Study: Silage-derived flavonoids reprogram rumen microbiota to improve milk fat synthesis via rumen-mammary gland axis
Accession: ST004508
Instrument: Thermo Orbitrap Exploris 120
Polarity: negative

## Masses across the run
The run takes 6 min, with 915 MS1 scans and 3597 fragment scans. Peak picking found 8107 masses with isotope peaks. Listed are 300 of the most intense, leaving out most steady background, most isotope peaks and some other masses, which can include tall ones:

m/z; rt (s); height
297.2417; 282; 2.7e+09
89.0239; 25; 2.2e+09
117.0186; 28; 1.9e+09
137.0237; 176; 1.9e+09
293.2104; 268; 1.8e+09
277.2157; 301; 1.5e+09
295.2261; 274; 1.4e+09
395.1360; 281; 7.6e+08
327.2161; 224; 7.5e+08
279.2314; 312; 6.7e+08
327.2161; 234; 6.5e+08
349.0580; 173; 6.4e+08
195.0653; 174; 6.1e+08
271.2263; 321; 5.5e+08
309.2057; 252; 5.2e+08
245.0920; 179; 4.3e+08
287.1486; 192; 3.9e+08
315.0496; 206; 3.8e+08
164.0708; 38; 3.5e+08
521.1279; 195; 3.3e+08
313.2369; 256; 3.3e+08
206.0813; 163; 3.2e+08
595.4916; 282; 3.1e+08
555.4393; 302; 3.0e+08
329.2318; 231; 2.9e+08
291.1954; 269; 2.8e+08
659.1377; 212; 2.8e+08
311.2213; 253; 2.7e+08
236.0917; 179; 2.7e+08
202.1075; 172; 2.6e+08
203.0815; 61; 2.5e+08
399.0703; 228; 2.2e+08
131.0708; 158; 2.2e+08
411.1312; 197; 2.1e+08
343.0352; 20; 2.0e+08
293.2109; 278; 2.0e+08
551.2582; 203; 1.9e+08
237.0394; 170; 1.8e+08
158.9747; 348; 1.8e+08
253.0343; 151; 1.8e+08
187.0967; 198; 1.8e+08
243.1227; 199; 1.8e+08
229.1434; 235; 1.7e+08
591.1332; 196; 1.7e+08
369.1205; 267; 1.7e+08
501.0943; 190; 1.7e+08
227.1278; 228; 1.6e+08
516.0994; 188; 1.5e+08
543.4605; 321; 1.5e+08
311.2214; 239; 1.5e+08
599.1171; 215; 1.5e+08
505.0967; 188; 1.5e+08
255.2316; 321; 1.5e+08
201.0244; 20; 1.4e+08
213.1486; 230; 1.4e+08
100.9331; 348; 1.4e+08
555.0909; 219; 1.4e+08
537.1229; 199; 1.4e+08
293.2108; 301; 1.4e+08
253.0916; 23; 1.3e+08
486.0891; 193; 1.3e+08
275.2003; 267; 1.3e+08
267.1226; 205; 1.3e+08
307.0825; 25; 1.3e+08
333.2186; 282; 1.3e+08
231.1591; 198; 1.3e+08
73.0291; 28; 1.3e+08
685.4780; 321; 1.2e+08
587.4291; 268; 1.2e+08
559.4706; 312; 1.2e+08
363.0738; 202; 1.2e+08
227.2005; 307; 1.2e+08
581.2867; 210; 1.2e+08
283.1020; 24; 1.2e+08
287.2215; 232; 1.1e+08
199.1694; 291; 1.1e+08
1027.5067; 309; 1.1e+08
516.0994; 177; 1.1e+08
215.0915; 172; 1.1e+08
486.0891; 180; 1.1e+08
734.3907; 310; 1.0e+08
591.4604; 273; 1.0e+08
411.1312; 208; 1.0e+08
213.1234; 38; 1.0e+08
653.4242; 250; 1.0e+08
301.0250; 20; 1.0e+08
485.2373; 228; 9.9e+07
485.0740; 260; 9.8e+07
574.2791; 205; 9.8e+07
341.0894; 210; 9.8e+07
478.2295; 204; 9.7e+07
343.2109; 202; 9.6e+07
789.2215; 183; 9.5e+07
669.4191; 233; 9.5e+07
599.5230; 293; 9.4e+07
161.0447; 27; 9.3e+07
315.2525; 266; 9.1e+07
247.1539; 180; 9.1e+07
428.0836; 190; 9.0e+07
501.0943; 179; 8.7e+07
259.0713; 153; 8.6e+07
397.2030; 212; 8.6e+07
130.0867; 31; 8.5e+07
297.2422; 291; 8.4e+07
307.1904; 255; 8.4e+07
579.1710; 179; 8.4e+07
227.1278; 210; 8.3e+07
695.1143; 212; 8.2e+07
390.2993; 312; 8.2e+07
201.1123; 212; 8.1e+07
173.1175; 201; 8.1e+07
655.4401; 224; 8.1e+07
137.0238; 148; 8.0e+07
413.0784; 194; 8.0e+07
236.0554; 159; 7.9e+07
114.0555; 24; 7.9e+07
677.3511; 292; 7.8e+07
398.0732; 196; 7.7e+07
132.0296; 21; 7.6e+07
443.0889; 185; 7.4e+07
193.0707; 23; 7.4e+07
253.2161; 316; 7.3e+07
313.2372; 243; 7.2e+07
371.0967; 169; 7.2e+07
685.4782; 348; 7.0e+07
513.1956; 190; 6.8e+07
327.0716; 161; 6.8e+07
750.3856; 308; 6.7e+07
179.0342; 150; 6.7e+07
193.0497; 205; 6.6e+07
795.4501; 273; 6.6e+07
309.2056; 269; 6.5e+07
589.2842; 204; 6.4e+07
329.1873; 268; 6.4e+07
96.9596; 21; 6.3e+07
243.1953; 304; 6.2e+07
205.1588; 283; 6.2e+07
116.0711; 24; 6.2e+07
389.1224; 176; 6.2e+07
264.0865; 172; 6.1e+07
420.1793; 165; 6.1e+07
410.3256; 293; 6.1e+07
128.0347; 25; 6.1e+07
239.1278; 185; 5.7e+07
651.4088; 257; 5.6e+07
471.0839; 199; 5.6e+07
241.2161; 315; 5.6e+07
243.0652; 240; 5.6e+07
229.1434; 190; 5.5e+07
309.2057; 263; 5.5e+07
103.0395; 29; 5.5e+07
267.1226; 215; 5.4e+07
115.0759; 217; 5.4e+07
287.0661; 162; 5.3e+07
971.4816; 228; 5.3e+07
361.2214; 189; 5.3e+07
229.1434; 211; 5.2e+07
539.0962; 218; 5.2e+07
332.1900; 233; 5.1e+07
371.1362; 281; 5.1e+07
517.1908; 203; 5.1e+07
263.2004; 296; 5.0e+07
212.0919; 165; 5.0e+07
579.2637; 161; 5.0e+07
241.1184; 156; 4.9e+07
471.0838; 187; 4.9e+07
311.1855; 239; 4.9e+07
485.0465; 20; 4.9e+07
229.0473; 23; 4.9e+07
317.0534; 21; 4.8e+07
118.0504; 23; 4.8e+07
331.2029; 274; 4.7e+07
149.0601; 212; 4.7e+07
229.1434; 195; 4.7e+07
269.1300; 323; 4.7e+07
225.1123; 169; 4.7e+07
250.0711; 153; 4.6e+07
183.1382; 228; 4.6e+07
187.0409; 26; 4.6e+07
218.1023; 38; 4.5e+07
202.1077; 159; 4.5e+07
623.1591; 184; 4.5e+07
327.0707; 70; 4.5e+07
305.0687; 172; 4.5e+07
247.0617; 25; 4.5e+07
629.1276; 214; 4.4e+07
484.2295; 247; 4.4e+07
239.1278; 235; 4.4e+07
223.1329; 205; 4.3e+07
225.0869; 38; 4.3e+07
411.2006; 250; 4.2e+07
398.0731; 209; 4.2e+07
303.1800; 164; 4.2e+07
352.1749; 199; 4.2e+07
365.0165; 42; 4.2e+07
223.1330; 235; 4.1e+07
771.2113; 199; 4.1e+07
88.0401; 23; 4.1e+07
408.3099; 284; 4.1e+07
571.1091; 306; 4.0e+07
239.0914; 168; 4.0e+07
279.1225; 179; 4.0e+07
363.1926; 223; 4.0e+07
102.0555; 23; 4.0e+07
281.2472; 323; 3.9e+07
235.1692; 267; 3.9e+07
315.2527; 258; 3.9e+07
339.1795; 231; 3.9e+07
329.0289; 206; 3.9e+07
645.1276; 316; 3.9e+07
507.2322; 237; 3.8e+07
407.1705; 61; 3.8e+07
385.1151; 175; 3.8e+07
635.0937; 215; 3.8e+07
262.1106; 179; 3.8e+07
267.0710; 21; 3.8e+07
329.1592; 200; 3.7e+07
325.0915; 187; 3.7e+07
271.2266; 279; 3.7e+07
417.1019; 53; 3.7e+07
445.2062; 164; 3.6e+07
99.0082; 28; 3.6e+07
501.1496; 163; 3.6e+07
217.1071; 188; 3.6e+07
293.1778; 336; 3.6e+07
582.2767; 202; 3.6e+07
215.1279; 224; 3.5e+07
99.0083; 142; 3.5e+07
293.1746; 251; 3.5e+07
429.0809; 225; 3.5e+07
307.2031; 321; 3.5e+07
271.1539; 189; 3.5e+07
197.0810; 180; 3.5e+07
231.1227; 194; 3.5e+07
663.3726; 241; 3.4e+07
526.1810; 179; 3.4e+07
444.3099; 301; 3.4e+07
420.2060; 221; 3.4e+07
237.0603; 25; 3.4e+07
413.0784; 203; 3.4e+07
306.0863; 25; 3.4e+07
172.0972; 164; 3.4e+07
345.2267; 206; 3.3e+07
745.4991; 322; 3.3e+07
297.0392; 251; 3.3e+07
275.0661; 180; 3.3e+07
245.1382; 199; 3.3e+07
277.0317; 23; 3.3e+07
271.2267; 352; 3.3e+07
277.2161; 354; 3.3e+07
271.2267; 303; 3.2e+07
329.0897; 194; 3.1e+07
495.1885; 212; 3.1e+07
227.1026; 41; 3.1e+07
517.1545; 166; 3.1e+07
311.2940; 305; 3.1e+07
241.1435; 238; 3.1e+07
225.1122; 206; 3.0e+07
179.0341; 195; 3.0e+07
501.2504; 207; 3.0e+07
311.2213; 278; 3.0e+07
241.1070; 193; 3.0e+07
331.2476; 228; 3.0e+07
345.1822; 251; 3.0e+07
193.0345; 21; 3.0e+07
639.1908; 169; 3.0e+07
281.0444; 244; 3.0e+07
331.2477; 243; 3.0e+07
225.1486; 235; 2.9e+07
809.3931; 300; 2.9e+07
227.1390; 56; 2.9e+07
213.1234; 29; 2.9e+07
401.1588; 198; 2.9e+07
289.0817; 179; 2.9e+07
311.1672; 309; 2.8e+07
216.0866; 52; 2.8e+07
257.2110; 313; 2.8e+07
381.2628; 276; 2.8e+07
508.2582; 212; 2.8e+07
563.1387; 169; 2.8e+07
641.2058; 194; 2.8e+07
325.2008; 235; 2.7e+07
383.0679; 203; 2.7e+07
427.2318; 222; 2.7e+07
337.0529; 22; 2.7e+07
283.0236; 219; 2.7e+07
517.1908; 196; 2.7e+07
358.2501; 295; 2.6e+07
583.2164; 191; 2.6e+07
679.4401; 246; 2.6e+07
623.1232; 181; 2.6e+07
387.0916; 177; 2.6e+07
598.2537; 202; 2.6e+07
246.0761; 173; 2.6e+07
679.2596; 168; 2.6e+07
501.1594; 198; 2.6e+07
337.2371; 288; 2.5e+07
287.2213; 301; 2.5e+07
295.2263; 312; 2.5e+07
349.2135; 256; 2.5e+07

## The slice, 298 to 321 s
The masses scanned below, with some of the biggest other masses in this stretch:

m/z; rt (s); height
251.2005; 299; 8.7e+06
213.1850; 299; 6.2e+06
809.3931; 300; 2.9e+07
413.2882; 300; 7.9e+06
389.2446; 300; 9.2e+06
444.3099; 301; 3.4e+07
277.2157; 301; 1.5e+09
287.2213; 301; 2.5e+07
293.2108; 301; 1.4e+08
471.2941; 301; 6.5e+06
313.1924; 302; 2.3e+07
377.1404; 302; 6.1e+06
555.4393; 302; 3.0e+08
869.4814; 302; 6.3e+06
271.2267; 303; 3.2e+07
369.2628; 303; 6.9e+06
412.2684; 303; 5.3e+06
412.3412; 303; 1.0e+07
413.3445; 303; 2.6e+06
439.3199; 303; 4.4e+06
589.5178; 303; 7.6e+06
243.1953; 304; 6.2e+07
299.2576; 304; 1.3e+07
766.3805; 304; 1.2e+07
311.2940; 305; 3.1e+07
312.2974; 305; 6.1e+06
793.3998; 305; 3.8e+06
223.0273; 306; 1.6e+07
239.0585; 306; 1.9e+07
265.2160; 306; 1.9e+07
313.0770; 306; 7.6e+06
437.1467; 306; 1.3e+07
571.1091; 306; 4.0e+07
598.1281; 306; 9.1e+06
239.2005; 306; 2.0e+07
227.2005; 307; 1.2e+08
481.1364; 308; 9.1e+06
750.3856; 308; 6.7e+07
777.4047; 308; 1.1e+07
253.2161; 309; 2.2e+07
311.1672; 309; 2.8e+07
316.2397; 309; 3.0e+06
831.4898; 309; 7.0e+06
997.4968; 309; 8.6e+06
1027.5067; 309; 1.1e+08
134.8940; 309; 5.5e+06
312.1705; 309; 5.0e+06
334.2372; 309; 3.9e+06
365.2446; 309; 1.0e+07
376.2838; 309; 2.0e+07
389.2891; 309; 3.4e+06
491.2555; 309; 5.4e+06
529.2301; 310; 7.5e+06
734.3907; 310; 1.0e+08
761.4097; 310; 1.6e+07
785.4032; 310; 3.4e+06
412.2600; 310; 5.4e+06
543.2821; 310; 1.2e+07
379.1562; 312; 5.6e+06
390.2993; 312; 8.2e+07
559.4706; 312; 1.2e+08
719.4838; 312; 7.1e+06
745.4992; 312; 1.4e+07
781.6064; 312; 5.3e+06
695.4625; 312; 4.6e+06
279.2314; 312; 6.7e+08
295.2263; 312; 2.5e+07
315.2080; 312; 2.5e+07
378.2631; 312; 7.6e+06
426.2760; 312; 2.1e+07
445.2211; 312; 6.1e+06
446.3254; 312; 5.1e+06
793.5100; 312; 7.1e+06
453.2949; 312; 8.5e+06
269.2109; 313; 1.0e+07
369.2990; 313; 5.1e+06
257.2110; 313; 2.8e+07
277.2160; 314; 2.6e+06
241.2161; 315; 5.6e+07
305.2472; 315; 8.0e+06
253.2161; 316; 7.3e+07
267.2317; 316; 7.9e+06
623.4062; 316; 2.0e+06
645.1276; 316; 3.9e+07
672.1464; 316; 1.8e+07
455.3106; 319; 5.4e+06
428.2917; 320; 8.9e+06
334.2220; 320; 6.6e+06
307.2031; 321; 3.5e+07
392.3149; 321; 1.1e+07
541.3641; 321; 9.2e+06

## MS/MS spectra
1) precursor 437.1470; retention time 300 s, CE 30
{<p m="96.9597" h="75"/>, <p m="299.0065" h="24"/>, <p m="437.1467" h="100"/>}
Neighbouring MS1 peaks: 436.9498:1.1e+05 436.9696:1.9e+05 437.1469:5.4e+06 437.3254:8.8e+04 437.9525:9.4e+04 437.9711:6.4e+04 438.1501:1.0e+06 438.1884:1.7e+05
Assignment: Ranked ion formulas (unconfirmed): C18H29O10S- 0.23. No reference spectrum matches.

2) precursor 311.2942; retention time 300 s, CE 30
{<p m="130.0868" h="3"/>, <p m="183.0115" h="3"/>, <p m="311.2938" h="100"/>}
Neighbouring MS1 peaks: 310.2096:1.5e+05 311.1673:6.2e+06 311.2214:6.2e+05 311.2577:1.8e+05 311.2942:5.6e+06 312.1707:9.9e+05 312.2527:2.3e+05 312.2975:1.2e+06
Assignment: Ion formula probably C20H39O2-. A better scan would help confirm this. The spectrum may be mixed.

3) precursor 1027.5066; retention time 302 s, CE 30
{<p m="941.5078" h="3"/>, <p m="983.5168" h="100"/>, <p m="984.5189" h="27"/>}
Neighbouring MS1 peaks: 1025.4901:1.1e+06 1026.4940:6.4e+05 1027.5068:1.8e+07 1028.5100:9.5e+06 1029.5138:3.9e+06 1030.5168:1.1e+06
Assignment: C51H79O21-; most likely C51H80O21 as [M-H]-. No structure assigned. (p = 0.98). Class: Prenol lipids.
Peak assignments:
983.5168 C50H79O19- (loss of CO2)
Candidates for C51H80O21 [M-H]-, with the chance of each:
3-(4'O-Malonyl)Rha(1-2)Gal(1-2)GluA-Soyasaponenol B( NMR), CC1OC(OC2C(OC3C(OC4CCC5(C)C(CCC6(C)C5CC=C5C7CC(C)(C)CC(O)C7(C)CCC56C)C4(C)CO)OC(C(=O)O)C(O)C3O)OC(CO)C(O)C2O)C(O)C(O)C1OC(=O)CC(=O)O, p=16%
CC1OC(OC2CCC3(C)C(CCC4(C)C3C=CC35OCC6(CCC(C)(C)CC63)C(O)CC45C)C2(C)CO)C(OC2OC(COC(=O)CC(=O)O)C(O)C(O)C2O)C(OC2OC(CO)C(O)C(O)C2O)C1O, p=6%
none of these, p=78%

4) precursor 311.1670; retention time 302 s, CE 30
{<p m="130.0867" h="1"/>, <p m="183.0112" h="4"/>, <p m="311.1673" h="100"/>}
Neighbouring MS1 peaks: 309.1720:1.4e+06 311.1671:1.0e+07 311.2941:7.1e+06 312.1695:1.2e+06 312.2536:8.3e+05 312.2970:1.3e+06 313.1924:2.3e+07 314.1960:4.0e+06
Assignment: C17H27O3S-; most likely C17H28O3S as [M-H]-. No structure assigned. A better scan would help confirm this. (p = 0.83).
Peak assignments:
311.1673 C17H27O3S- precursor
183.0112 C8H7O3S-
Candidates for C17H28O3S [M-H]-, with the chance of each:
4-undecylbenzenesulfonic acid, CCCCCCCCCCCc1ccc(S(=O)(=O)O)cc1, p=21%
4-undecan-3-ylbenzenesulfonic acid, CCCCCCCCC(CC)c1ccc(S(=O)(=O)O)cc1, p=9%
C11-LAS, CCCCCCC(CCCC)c1ccc(S(=O)(=O)O)cc1, p=3%
4-undecan-2-ylbenzenesulfonic acid, CCCCCCCCCC(C)c1ccc(S(=O)(=O)O)cc1, p=3%
none of these, p=64%

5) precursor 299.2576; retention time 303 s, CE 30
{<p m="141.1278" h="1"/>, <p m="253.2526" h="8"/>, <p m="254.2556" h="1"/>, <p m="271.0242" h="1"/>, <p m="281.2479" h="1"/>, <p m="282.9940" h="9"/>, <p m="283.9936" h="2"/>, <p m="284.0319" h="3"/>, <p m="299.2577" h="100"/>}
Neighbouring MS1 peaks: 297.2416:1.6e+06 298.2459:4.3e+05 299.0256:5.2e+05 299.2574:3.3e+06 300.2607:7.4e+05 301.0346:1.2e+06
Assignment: Ion formula C18H35O3-; adduct and structure open.

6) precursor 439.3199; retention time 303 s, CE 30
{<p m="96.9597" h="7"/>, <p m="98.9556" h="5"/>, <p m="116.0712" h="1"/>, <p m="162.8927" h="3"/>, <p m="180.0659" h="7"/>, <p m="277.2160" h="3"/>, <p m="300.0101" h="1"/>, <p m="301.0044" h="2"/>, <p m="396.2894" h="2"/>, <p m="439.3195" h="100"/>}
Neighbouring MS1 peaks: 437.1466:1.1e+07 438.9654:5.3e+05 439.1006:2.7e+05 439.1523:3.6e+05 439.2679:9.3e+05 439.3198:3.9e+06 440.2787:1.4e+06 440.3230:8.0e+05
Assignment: Small ions: 116.0712 C5H10NO2-. No confident formula. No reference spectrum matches.

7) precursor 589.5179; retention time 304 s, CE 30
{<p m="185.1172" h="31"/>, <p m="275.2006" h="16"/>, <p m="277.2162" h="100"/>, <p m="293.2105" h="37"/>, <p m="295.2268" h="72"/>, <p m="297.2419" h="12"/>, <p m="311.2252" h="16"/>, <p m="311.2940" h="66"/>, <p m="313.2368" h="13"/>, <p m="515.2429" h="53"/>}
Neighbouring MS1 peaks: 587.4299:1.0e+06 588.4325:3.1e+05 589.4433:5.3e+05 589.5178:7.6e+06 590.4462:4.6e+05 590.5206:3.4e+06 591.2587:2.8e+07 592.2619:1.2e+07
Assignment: C38H69O4-; most likely C38H70O4 as [M-H]-. No structure assigned. (p = 0.96). Class: Fatty Acyls.
Peak assignments:
313.2368 C18H33O4-
311.2940 C20H39O2-
297.2419 C18H33O3-
295.2268 C18H31O3-
293.2105 C18H29O3-
277.2162 C18H29O2-
275.2006 C18H27O2-
185.1172 C10H17O3-

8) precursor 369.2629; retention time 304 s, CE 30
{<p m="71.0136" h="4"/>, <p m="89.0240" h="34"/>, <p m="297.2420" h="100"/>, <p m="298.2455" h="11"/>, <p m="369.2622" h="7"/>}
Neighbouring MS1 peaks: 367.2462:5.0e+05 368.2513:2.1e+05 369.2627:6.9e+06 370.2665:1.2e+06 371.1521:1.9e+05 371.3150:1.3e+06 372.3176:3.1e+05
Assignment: Tentatively the lipid FA 18:1;O ester of lactic acid (C21H38O5, [M-H]-). (p = 0.64).
Peak assignments:
369.2622 C21H37O5- precursor
297.2420 C18H33O3- (loss of C3H4O2)
89.0240 C3H5O3-

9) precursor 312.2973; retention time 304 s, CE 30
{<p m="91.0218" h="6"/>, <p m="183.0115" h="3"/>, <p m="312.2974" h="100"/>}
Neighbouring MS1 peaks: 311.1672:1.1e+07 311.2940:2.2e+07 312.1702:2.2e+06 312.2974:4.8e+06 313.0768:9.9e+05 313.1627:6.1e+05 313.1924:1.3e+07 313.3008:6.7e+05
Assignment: Ion formula probably C20H39O2-. What was isolated is the M+1 isotope of that ion.

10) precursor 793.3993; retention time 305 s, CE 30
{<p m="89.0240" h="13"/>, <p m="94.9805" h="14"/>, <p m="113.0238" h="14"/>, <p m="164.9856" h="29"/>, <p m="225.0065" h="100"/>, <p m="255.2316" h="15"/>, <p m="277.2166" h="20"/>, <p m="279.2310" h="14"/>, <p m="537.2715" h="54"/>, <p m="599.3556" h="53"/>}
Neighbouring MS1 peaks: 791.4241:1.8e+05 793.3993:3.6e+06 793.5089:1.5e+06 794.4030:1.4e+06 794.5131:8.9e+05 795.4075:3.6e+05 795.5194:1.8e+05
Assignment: Small ions: 113.0238 C5H5O3-, 89.0240 C3H5O3-. No confident formula. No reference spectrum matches.

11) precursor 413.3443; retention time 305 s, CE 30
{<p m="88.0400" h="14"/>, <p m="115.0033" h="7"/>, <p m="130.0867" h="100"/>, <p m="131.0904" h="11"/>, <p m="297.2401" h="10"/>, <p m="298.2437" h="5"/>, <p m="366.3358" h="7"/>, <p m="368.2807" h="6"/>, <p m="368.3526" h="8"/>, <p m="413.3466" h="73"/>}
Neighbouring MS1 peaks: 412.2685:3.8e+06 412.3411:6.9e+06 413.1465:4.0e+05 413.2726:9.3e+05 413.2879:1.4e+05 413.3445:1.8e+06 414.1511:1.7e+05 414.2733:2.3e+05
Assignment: C24H46NO4-; most likely C24H47NO4 as [M-H]-. No structure assigned. (p = 0.91) Class: Carboxylic acids and derivatives. What was isolated is the M+1 isotope of that ion.

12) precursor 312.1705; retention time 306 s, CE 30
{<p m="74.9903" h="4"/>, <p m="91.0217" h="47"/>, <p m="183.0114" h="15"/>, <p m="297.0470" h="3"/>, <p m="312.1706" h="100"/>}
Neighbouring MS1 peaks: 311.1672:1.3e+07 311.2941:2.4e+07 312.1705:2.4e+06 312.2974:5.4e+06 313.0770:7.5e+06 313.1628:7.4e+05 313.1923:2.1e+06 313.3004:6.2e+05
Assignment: C17H27O3S-; most likely C17H28O3S as [M-H]-. No structure assigned. What was isolated is the M+1 isotope of that ion. (p = 0.81) The spectrum may be mixed.

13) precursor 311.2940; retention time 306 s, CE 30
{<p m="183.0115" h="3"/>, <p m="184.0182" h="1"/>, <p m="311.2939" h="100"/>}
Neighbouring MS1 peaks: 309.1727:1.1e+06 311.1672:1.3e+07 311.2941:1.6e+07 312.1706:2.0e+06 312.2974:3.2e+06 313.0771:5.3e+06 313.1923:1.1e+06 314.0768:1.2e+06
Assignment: C20H39O2-; most likely C20H40O2 as [M-H]-. No structure assigned.

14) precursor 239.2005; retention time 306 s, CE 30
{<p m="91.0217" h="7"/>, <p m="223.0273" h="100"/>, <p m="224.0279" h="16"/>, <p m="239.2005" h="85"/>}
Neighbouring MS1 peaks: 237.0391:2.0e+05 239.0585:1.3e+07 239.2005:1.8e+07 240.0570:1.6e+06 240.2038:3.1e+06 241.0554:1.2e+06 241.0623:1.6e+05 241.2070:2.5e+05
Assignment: C15H27O2-; most likely C15H28O2 as [M-H]-. No structure assigned. Some main peaks are unassigned, so the spectrum may be mixed.

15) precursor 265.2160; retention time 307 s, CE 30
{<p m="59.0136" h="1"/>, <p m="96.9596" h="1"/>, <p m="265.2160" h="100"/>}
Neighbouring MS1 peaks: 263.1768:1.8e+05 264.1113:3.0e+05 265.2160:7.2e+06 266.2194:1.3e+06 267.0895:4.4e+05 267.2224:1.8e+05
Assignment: Ion formula C17H29O2-; adduct and structure open.

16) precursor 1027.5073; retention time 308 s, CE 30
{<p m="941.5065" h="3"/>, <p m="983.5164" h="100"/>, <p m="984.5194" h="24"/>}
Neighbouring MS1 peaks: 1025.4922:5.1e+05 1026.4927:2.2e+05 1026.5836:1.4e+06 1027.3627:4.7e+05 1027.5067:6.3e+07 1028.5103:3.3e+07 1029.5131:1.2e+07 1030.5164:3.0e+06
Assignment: C51H79O21-; most likely C51H80O21 as [M-H]-. No structure assigned. (p = 0.98). Class: Prenol lipids.
Peak assignments:
983.5164 C50H79O19- (loss of CO2)
Candidates for C51H80O21 [M-H]-, with the chance of each:
3-(4'O-Malonyl)Rha(1-2)Gal(1-2)GluA-Soyasaponenol B( NMR), CC1OC(OC2C(OC3C(OC4CCC5(C)C(CCC6(C)C5CC=C5C7CC(C)(C)CC(O)C7(C)CCC56C)C4(C)CO)OC(C(=O)O)C(O)C3O)OC(CO)C(O)C2O)C(O)C(O)C1OC(=O)CC(=O)O, p=16%
CC1OC(OC2CCC3(C)C(CCC4(C)C3C=CC35OCC6(CCC(C)(C)CC63)C(O)CC45C)C2(C)CO)C(OC2OC(COC(=O)CC(=O)O)C(O)C(O)C2O)C(OC2OC(CO)C(O)C(O)C2O)C1O, p=6%
none of these, p=78%

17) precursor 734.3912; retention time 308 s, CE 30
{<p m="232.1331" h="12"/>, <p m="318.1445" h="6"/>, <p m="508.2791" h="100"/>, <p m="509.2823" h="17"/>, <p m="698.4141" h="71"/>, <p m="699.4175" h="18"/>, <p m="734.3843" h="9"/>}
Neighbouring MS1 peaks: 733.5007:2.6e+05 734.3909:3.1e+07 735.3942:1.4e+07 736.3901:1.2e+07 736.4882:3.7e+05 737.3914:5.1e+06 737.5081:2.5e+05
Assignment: Likely Antioxidant TH-1790, Cc1cc(C(C)(C)C)c(O)c(C)c1Cn1c(=O)n(Cc2c(C)cc(C(C)(C)C)c(O)c2C)c(=O)n(Cc2c(C)cc(C(C)(C)C)c(O)c2C)c1=O or a close isomer (C42H57N3O6, [M+Cl]-). (p = 0.81). Class: Benzene and substituted derivatives.
Peak assignments:
734.3843 C42H57ClN3O6- precursor
698.4141 C42H56N3O6- (loss of HCl)
508.2791 C29H38N3O5-
318.1445 C16H20N3O4-
232.1331 C14H18NO2-
Candidates for C42H57N3O6 [M+Cl]-, with the chance of each:
Antioxidant TH-1790, Cc1cc(C(C)(C)C)c(O)c(C)c1Cn1c(=O)n(Cc2c(C)cc(C(C)(C)C)c(O)c2C)c(=O)n(Cc2c(C)cc(C(C)(C)C)c(O)c2C)c1=O, p=37%
CCCCc1cc(C)c(Cn2c(=O)n(Cc3c(C)cc(CCCC)c(O)c3C)c(=O)n(Cc3c(C)cc(CCCC)c(O)c3C)c2=O)c(C)c1O, p=10%
Cc1c(O)cc(C(C)(C)C)c(C)c1Cn1c(=O)n(Cc2c(C)c(O)cc(C(C)(C)C)c2C)c(=O)n(Cc2c(C)c(O)cc(C(C)(C)C)c2C)c1=O, p=10%
CCC(C)c1cc(C)c(Cn2c(=O)n(Cc3c(C)cc(C(C)CC)c(O)c3C)c(=O)n(Cc3c(C)cc(C(C)CC)c(O)c3C)c2=O)c(C)c1O, p=5%
CC(C)c1cc(Cn2c(=O)n(Cc3cc(C(C)C)c(O)c(C(C)C)c3)c(=O)n(Cc3cc(C(C)C)c(O)c(C(C)C)c3)c2=O)cc(C(C)C)c1O, p=5%
none of these, p=33%

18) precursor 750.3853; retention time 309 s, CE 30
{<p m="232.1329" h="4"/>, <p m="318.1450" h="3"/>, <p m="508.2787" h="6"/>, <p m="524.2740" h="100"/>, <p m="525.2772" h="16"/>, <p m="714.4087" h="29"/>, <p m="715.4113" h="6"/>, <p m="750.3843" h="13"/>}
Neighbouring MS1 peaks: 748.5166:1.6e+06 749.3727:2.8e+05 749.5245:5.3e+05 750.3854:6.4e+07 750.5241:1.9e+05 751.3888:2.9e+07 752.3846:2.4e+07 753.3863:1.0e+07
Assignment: Ion formula probably C42H57ClN3O7-. (p = 0.50).
Peak assignments:
750.3843 C42H57ClN3O7- precursor
714.4087 C42H56N3O7- (loss of HCl)
524.2740 C29H38N3O6-

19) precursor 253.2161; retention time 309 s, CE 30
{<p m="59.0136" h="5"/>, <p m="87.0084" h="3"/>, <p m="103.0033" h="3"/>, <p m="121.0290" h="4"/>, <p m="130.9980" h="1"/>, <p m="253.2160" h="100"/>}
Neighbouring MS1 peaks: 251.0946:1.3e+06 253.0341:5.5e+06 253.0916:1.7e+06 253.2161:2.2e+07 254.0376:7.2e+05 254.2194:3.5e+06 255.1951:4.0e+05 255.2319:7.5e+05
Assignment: Ion formula C16H29O2-; adduct and structure open. May be an in-source fragment.

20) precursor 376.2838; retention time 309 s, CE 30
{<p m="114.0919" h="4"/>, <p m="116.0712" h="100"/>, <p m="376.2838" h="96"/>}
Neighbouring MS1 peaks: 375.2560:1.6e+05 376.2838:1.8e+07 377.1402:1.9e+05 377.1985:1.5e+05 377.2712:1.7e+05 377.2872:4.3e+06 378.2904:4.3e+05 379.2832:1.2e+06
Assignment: Probably FA 18:3 amide of valine, C23H39NO3, as [M-H]-. (p = 0.75).
Peak assignments:
376.2838 C23H38NO3- precursor
116.0712 C5H10NO2-

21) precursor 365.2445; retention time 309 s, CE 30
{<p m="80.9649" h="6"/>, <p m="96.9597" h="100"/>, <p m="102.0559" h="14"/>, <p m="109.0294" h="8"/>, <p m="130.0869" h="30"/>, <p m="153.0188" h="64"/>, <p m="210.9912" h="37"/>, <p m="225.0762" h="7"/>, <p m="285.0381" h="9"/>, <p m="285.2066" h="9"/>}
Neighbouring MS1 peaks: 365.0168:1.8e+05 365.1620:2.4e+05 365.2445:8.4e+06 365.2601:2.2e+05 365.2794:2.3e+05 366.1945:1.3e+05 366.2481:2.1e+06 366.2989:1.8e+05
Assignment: Small ions: 130.0869 C6H12NO2-, 109.0294 C6H5O2-, 102.0559 C4H8NO2-. No confident formula. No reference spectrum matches.

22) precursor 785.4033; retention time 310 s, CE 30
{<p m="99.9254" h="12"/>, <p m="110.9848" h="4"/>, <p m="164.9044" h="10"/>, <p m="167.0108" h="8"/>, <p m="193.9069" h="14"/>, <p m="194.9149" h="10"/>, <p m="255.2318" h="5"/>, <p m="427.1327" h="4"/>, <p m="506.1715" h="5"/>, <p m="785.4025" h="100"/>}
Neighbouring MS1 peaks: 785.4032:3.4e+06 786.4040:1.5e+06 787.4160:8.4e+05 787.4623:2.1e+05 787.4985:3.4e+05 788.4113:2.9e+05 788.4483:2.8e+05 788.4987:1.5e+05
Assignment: No confident formula. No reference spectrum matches.

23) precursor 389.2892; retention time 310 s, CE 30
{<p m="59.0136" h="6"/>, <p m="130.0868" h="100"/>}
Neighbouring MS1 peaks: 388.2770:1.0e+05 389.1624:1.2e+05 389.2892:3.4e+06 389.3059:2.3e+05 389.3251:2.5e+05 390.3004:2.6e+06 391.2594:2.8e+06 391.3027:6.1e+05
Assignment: Small ions: 130.0868 C6H12NO2-, 59.0136 C2H3O2-. Ranked ion formulas (unconfirmed): C22H37N4O2- 0.08. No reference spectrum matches.

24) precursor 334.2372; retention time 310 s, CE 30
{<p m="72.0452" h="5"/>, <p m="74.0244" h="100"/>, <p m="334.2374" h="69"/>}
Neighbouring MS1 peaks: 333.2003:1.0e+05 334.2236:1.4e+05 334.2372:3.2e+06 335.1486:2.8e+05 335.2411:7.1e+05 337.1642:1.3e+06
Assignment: Probably FA 18:3 amide of glycine, C20H33NO3, as [M-H]-. (p = 0.75).
Peak assignments:
334.2374 C20H32NO3- precursor
74.0244 C2H4NO2-
72.0452 C3H6NO-

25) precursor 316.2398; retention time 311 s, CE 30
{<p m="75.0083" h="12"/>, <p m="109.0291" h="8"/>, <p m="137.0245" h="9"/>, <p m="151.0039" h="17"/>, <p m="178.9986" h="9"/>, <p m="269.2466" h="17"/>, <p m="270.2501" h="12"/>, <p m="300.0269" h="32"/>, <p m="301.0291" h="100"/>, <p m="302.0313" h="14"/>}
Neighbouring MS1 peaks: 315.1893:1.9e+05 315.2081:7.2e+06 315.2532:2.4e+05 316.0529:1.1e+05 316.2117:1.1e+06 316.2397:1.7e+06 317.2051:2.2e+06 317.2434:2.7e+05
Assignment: Small ions: 109.0291 C6H5O2-, 75.0083 C2H3O3-. No confident formula. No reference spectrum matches.

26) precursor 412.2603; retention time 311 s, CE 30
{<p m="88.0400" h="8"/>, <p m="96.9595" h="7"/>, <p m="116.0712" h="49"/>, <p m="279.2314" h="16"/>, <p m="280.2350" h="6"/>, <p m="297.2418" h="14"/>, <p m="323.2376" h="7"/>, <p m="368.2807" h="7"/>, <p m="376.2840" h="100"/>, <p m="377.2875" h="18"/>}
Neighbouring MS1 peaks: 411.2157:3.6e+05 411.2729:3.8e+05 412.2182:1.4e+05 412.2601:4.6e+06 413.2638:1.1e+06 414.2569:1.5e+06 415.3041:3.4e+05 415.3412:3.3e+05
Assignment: Comes out with scan 20, and together they fit one molecule, C23H39NO3, as [M-H]- there and [M+Cl]- here. That would make the ion C23H39ClNO3-.
Peak assignments:
376.2840 C23H38NO3- (loss of HCl)
297.2418 C18H33O3-
279.2314 C18H31O2-
116.0712 C5H10NO2-
88.0400 C3H6NO2-

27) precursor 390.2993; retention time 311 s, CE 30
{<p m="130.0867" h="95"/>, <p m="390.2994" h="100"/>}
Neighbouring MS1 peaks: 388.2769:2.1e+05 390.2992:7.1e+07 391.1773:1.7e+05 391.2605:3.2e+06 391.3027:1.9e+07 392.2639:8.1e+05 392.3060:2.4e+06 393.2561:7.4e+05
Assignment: Tentatively the lipid FA 18:3 amide of leucine (C24H41NO3, [M-H]-). (p = 0.51).
Peak assignments:
390.2994 C24H40NO3- precursor
130.0867 C6H12NO2-

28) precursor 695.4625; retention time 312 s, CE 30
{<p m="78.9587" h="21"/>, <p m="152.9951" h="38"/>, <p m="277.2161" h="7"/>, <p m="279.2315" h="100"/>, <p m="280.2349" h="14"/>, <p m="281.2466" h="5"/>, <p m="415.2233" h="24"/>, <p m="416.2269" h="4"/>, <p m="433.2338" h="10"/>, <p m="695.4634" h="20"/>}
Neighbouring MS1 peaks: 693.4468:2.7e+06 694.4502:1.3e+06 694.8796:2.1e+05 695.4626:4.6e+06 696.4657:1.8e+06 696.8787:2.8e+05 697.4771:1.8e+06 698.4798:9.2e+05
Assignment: PA 18:2_18:2, C39H69O8P, [M-H]-; phosphatidic acid by its class-specific fragments.
Peak assignments:
695.4634 C39H68O8P- precursor
433.2338 C21H38O7P-
415.2233 C21H36O6P-
281.2466 C18H33O2-
279.2315 C18H31O2-
277.2161 C18H29O2-
152.9951 C3H6O5P-
78.9587 O3P-

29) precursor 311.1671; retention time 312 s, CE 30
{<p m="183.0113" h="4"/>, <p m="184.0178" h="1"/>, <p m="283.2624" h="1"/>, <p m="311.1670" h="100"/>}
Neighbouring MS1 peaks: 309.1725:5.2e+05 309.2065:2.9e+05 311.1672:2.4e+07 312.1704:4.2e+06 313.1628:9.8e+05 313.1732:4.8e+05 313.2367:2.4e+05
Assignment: C17H27O3S-; most likely C17H28O3S as [M-H]-. No structure assigned. (p = 0.87).
Peak assignments:
311.1670 C17H27O3S- precursor
183.0113 C8H7O3S-
Candidates for C17H28O3S [M-H]-, with the chance of each:
4-undecan-3-ylbenzenesulfonic acid, CCCCCCCCC(CC)c1ccc(S(=O)(=O)O)cc1, p=28%
4-undecylbenzenesulfonic acid, CCCCCCCCCCCc1ccc(S(=O)(=O)O)cc1, p=13%
4-undecan-2-ylbenzenesulfonic acid, CCCCCCCCCC(C)c1ccc(S(=O)(=O)O)cc1, p=6%
C11-LAS, CCCCCCC(CCCC)c1ccc(S(=O)(=O)O)cc1, p=6%
none of these, p=47%

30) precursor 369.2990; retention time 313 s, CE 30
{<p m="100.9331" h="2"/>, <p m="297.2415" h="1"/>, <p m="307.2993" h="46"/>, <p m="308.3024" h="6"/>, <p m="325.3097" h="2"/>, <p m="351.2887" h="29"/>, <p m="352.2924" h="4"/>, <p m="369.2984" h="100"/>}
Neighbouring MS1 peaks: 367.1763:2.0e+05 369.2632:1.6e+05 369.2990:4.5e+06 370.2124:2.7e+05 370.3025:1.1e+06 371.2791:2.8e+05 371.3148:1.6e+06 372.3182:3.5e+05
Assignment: Likely Docosanedioate, O=C(O)CCCCCCCCCCCCCCCCCCCCC(=O)O or a close isomer (C22H42O4, [M-H]-). (p = 0.74). Class: Fatty Acyls.
Peak assignments:
369.2984 C22H41O4- precursor
351.2887 C22H39O3- (loss of H2O)
307.2993 C21H39O- (loss of CH2O3)

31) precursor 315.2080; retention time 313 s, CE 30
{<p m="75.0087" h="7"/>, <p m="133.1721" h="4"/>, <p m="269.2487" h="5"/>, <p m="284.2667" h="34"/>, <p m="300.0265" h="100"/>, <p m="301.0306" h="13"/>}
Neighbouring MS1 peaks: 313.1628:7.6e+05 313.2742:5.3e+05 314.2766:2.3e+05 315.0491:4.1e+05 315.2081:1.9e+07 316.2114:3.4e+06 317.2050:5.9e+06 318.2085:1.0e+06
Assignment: Ion formula C18H32ClO2-; adduct and structure open. Another ion of the same compound would help confirm this.

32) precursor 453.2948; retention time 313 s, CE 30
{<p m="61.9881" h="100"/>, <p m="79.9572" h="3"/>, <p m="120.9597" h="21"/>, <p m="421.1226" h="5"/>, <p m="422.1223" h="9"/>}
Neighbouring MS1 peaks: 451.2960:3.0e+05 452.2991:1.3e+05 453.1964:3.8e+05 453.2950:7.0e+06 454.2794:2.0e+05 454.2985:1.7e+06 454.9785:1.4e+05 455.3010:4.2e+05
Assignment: Elutes with scan 27, and the two masses fit one molecule, C24H41NO3, as [M-H]- there and [M+NO3]- here. Without that clue: Ranked ion formulas (unconfirmed): C24H41N2O6- 0.31. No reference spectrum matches.

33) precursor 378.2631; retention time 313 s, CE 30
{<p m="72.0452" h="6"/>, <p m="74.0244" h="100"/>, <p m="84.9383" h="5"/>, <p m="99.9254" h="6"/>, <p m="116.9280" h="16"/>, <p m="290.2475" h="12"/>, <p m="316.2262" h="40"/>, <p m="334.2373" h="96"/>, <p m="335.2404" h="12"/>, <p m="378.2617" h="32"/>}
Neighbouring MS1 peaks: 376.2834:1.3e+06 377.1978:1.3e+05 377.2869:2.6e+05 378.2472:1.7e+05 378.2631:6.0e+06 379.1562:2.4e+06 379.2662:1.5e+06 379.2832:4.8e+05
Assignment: Tentatively the lipid FA 18:3 amide of threonine (C22H37NO4, [M-H]-). (p = 0.66).
Peak assignments:
378.2617 C22H36NO4- precursor
334.2373 C20H32NO3- (loss of C2H4O)
316.2262 C20H30NO2- (loss of C2H6O2)
290.2475 C19H32NO- (loss of C3H4O3)
74.0244 C2H4NO2-
72.0452 C3H6NO-

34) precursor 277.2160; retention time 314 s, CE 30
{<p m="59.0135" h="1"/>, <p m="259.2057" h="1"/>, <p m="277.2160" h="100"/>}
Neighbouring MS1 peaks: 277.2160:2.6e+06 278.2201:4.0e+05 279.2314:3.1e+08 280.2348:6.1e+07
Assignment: Ion formula C18H29O2-; adduct and structure open. May be an in-source fragment. (p = 0.99).
Peak assignments:
277.2160 C18H29O2- precursor
259.2057 C18H27O- (loss of H2O)
59.0135 C2H3O2-

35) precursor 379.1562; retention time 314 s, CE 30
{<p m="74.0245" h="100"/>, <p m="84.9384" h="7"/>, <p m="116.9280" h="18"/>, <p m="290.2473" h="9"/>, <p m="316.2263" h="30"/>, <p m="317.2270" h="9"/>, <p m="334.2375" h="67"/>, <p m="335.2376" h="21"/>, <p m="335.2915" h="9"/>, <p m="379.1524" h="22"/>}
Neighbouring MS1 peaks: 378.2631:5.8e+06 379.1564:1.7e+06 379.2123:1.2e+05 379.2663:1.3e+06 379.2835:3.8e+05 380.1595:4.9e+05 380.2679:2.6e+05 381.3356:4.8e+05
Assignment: Small ions: 74.0245 C2H4NO2-. No confident formula. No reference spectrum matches. The spectrum may be mixed.

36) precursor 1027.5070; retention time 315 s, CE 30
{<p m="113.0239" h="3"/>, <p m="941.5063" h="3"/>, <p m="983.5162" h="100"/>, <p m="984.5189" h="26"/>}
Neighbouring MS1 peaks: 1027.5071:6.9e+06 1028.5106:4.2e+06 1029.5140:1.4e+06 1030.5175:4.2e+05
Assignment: C51H79O21-; most likely C51H80O21 as [M-H]-. No structure assigned. (p = 0.98). Class: Prenol lipids.
Peak assignments:
983.5162 C50H79O19- (loss of CO2)
Candidates for C51H80O21 [M-H]-, with the chance of each:
3-(4'O-Malonyl)Rha(1-2)Gal(1-2)GluA-Soyasaponenol B( NMR), CC1OC(OC2C(OC3C(OC4CCC5(C)C(CCC6(C)C5CC=C5C7CC(C)(C)CC(O)C7(C)CCC56C)C4(C)CO)OC(C(=O)O)C(O)C3O)OC(CO)C(O)C2O)C(O)C(O)C1OC(=O)CC(=O)O, p=16%
CC1OC(OC2CCC3(C)C(CCC4(C)C3C=CC35OCC6(CCC(C)(C)CC63)C(O)CC45C)C2(C)CO)C(OC2OC(COC(=O)CC(=O)O)C(O)C(O)C2O)C(OC2OC(CO)C(O)C(O)C2O)C1O, p=6%
none of these, p=78%

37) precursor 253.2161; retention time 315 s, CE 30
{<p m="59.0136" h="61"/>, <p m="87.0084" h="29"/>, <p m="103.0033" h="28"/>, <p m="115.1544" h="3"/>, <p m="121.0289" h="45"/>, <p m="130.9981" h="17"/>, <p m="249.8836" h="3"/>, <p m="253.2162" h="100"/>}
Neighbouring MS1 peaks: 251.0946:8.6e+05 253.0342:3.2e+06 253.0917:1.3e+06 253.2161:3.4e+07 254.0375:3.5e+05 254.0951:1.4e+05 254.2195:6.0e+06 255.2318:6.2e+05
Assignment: Ion formula C16H29O2-; adduct and structure open. May be an in-source fragment.

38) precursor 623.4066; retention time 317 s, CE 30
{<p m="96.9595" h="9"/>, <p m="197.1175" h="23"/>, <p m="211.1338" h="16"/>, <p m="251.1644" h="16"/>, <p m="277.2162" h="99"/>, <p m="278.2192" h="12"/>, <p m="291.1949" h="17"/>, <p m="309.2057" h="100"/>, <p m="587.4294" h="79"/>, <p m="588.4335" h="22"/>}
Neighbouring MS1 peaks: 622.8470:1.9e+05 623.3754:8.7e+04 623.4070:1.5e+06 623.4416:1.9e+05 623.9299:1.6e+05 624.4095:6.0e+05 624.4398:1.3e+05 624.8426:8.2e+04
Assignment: Precursor loses HCl to 587.4294. No confident formula. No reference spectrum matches.

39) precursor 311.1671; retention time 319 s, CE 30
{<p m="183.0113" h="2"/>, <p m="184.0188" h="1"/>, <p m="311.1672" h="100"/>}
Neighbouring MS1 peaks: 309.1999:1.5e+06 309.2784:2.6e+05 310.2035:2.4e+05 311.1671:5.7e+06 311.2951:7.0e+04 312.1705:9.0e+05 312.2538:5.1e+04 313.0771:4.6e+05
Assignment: C17H27O3S-; most likely C17H28O3S as [M-H]-. No structure assigned. (p = 1.00). Class: Benzene and substituted derivatives.
Peak assignments:
311.1672 C17H27O3S- precursor
184.0188 C8H8O3S-•
183.0113 C8H7O3S-
Candidates for C17H28O3S [M-H]-, with the chance of each:
4-undecan-2-ylbenzenesulfonic acid, CCCCCCCCCC(C)c1ccc(S(=O)(=O)O)cc1, p=19%
none of these, p=81%

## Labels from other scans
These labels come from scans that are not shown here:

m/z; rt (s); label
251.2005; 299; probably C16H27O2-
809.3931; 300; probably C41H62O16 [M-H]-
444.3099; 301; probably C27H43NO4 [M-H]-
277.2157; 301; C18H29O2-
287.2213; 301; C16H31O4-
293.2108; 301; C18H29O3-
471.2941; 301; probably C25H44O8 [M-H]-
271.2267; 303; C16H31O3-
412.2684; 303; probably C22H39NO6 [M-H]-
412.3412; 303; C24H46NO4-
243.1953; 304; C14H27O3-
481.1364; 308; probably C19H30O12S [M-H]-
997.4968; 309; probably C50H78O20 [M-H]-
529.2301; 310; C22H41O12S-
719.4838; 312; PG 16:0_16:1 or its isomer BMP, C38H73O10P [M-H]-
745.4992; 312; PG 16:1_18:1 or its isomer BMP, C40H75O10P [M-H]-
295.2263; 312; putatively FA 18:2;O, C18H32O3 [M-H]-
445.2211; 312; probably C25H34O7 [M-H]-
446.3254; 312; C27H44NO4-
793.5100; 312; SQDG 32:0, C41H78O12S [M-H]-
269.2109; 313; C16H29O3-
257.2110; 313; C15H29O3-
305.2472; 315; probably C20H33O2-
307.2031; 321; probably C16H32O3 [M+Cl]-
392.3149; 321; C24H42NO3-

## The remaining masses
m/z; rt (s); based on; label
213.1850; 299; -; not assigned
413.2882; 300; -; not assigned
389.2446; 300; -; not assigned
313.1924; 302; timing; probably [M+Cl]- of the molecule that gives 277.2157 (C18H30O2)
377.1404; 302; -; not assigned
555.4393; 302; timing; probably [2M-H]- of the molecule that gives 277.2157 (C18H30O2)
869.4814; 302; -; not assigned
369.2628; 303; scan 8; tentatively FA 18:1;O ester of lactic acid, C21H38O5 [M-H]-
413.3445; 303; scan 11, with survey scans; probably an isotope peak of 412.3412
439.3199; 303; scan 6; not assigned
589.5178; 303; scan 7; probably C38H70O4 [M-H]-
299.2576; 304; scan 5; probably C18H35O3-
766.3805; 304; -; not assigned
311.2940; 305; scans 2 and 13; probably C20H40O2 [M-H]-
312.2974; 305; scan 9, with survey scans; probably an isotope peak of 311.2940
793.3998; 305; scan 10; not assigned
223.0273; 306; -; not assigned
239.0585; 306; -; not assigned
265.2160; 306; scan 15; probably C17H29O2-
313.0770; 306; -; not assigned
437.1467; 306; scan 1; not assigned
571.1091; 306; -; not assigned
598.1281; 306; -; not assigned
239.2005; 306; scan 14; probably C15H28O2 [M-H]- (the spectrum may be mixed)
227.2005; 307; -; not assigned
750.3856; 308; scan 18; tentatively C42H57ClN3O7-
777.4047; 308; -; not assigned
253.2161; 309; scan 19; probably C16H29O2-
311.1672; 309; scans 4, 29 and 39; probably C17H28O3S [M-H]-
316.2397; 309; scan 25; not assigned
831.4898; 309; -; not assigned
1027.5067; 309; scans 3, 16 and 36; probably C51H80O21 [M-H]-
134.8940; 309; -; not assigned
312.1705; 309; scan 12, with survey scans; probably an isotope peak of 311.1672
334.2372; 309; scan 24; likely FA 18:3 amide of glycine, C20H33NO3 [M-H]-
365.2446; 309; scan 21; not assigned
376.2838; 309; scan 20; likely FA 18:3 amide of valine, C23H39NO3 [M-H]-
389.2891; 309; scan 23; not assigned
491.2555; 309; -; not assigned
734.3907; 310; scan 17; likely Antioxidant TH-1790 or an isomer, C42H57N3O6 [M+Cl]-, usually a lab contaminant
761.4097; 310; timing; probably [M+NO3]- of the molecule that gives 734.3907 (likely Antioxidant TH-1790 or an isomer), usually a lab contaminant
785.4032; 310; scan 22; not assigned
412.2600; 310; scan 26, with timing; probably [M+Cl]- of the molecule that gives 376.2838 (likely FA 18:3 amide of valine)
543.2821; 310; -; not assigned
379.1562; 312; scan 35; not assigned
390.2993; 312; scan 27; tentatively FA 18:3 amide of leucine, C24H41NO3 [M-H]-
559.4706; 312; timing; probably [2M-H]- of the molecule that gives 315.2080 (C18H32O2)
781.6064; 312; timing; probably [2M-H]- of the molecule that gives 390.2993 (tentatively FA 18:3 amide of leucine)
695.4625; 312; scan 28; PA 18:2_18:2, C39H69O8P [M-H]-
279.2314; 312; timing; probably [M-H]- of the molecule that gives 315.2080 (C18H32O2)
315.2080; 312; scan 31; probably C18H32ClO2-, which with 279.2314 and 559.4706 fits [M+Cl]- of C18H32O2
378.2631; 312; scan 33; tentatively FA 18:3 amide of threonine, C22H37NO4 [M-H]-
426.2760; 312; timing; probably [M+Cl]- of the molecule that gives 390.2993 (tentatively FA 18:3 amide of leucine)
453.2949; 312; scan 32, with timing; probably [M+NO3]- of the molecule that gives 390.2993 (tentatively FA 18:3 amide of leucine)
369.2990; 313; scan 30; likely Docosanedioate or an isomer, C22H42O4 [M-H]-
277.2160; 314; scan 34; C18H29O2-
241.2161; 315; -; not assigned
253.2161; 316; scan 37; probably C16H29O2-
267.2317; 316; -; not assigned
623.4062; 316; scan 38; not assigned
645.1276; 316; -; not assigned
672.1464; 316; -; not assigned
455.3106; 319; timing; probably [M+NO3]- of the molecule that gives 392.3149 (C24H43NO3)
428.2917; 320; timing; probably [M+Cl]- of the molecule that gives 392.3149 (C24H43NO3)
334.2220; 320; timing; probably [M+NO3]- of the molecule that gives 307.2031 (C16H32O3)
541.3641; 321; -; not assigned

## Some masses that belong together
- At 301 s, 3 masses probably come from one molecule, C18H30O2: 277.2157 [M-H]-, 313.1924 [M+Cl]- and 555.4393 [2M-H]-.
- At 309 s, 2 masses probably come from one molecule, likely FA 18:3 amide of valine (C23H39NO3): 376.2838 [M-H]- and 412.2600 [M+Cl]-.
- At 310 s, 2 masses probably come from one molecule, likely Antioxidant TH-1790 or an isomer (C42H57N3O6), usually a lab contaminant: 734.3907 [M+Cl]- and 761.4097 [M+NO3]-.
- At 312 s, 4 masses probably come from one molecule, tentatively FA 18:3 amide of leucine (C24H41NO3): 390.2993 [M-H]-, 426.2760 [M+Cl]-, 453.2949 [M+NO3]- and 781.6064 [2M-H]-.
- At 312 s, 3 masses probably come from one molecule, C18H32O2: 315.2080 [M+Cl]-, 279.2314 [M-H]- and 559.4706 [2M-H]-.
- At 321 s, 2 masses probably come from one molecule, C16H32O3: 307.2031 [M+Cl]- and 334.2220 [M+NO3]-.
- At 321 s, 3 masses probably come from one molecule, C24H43NO3: 392.3149 [M-H]-, 428.2917 [M+Cl]- and 455.3106 [M+NO3]-.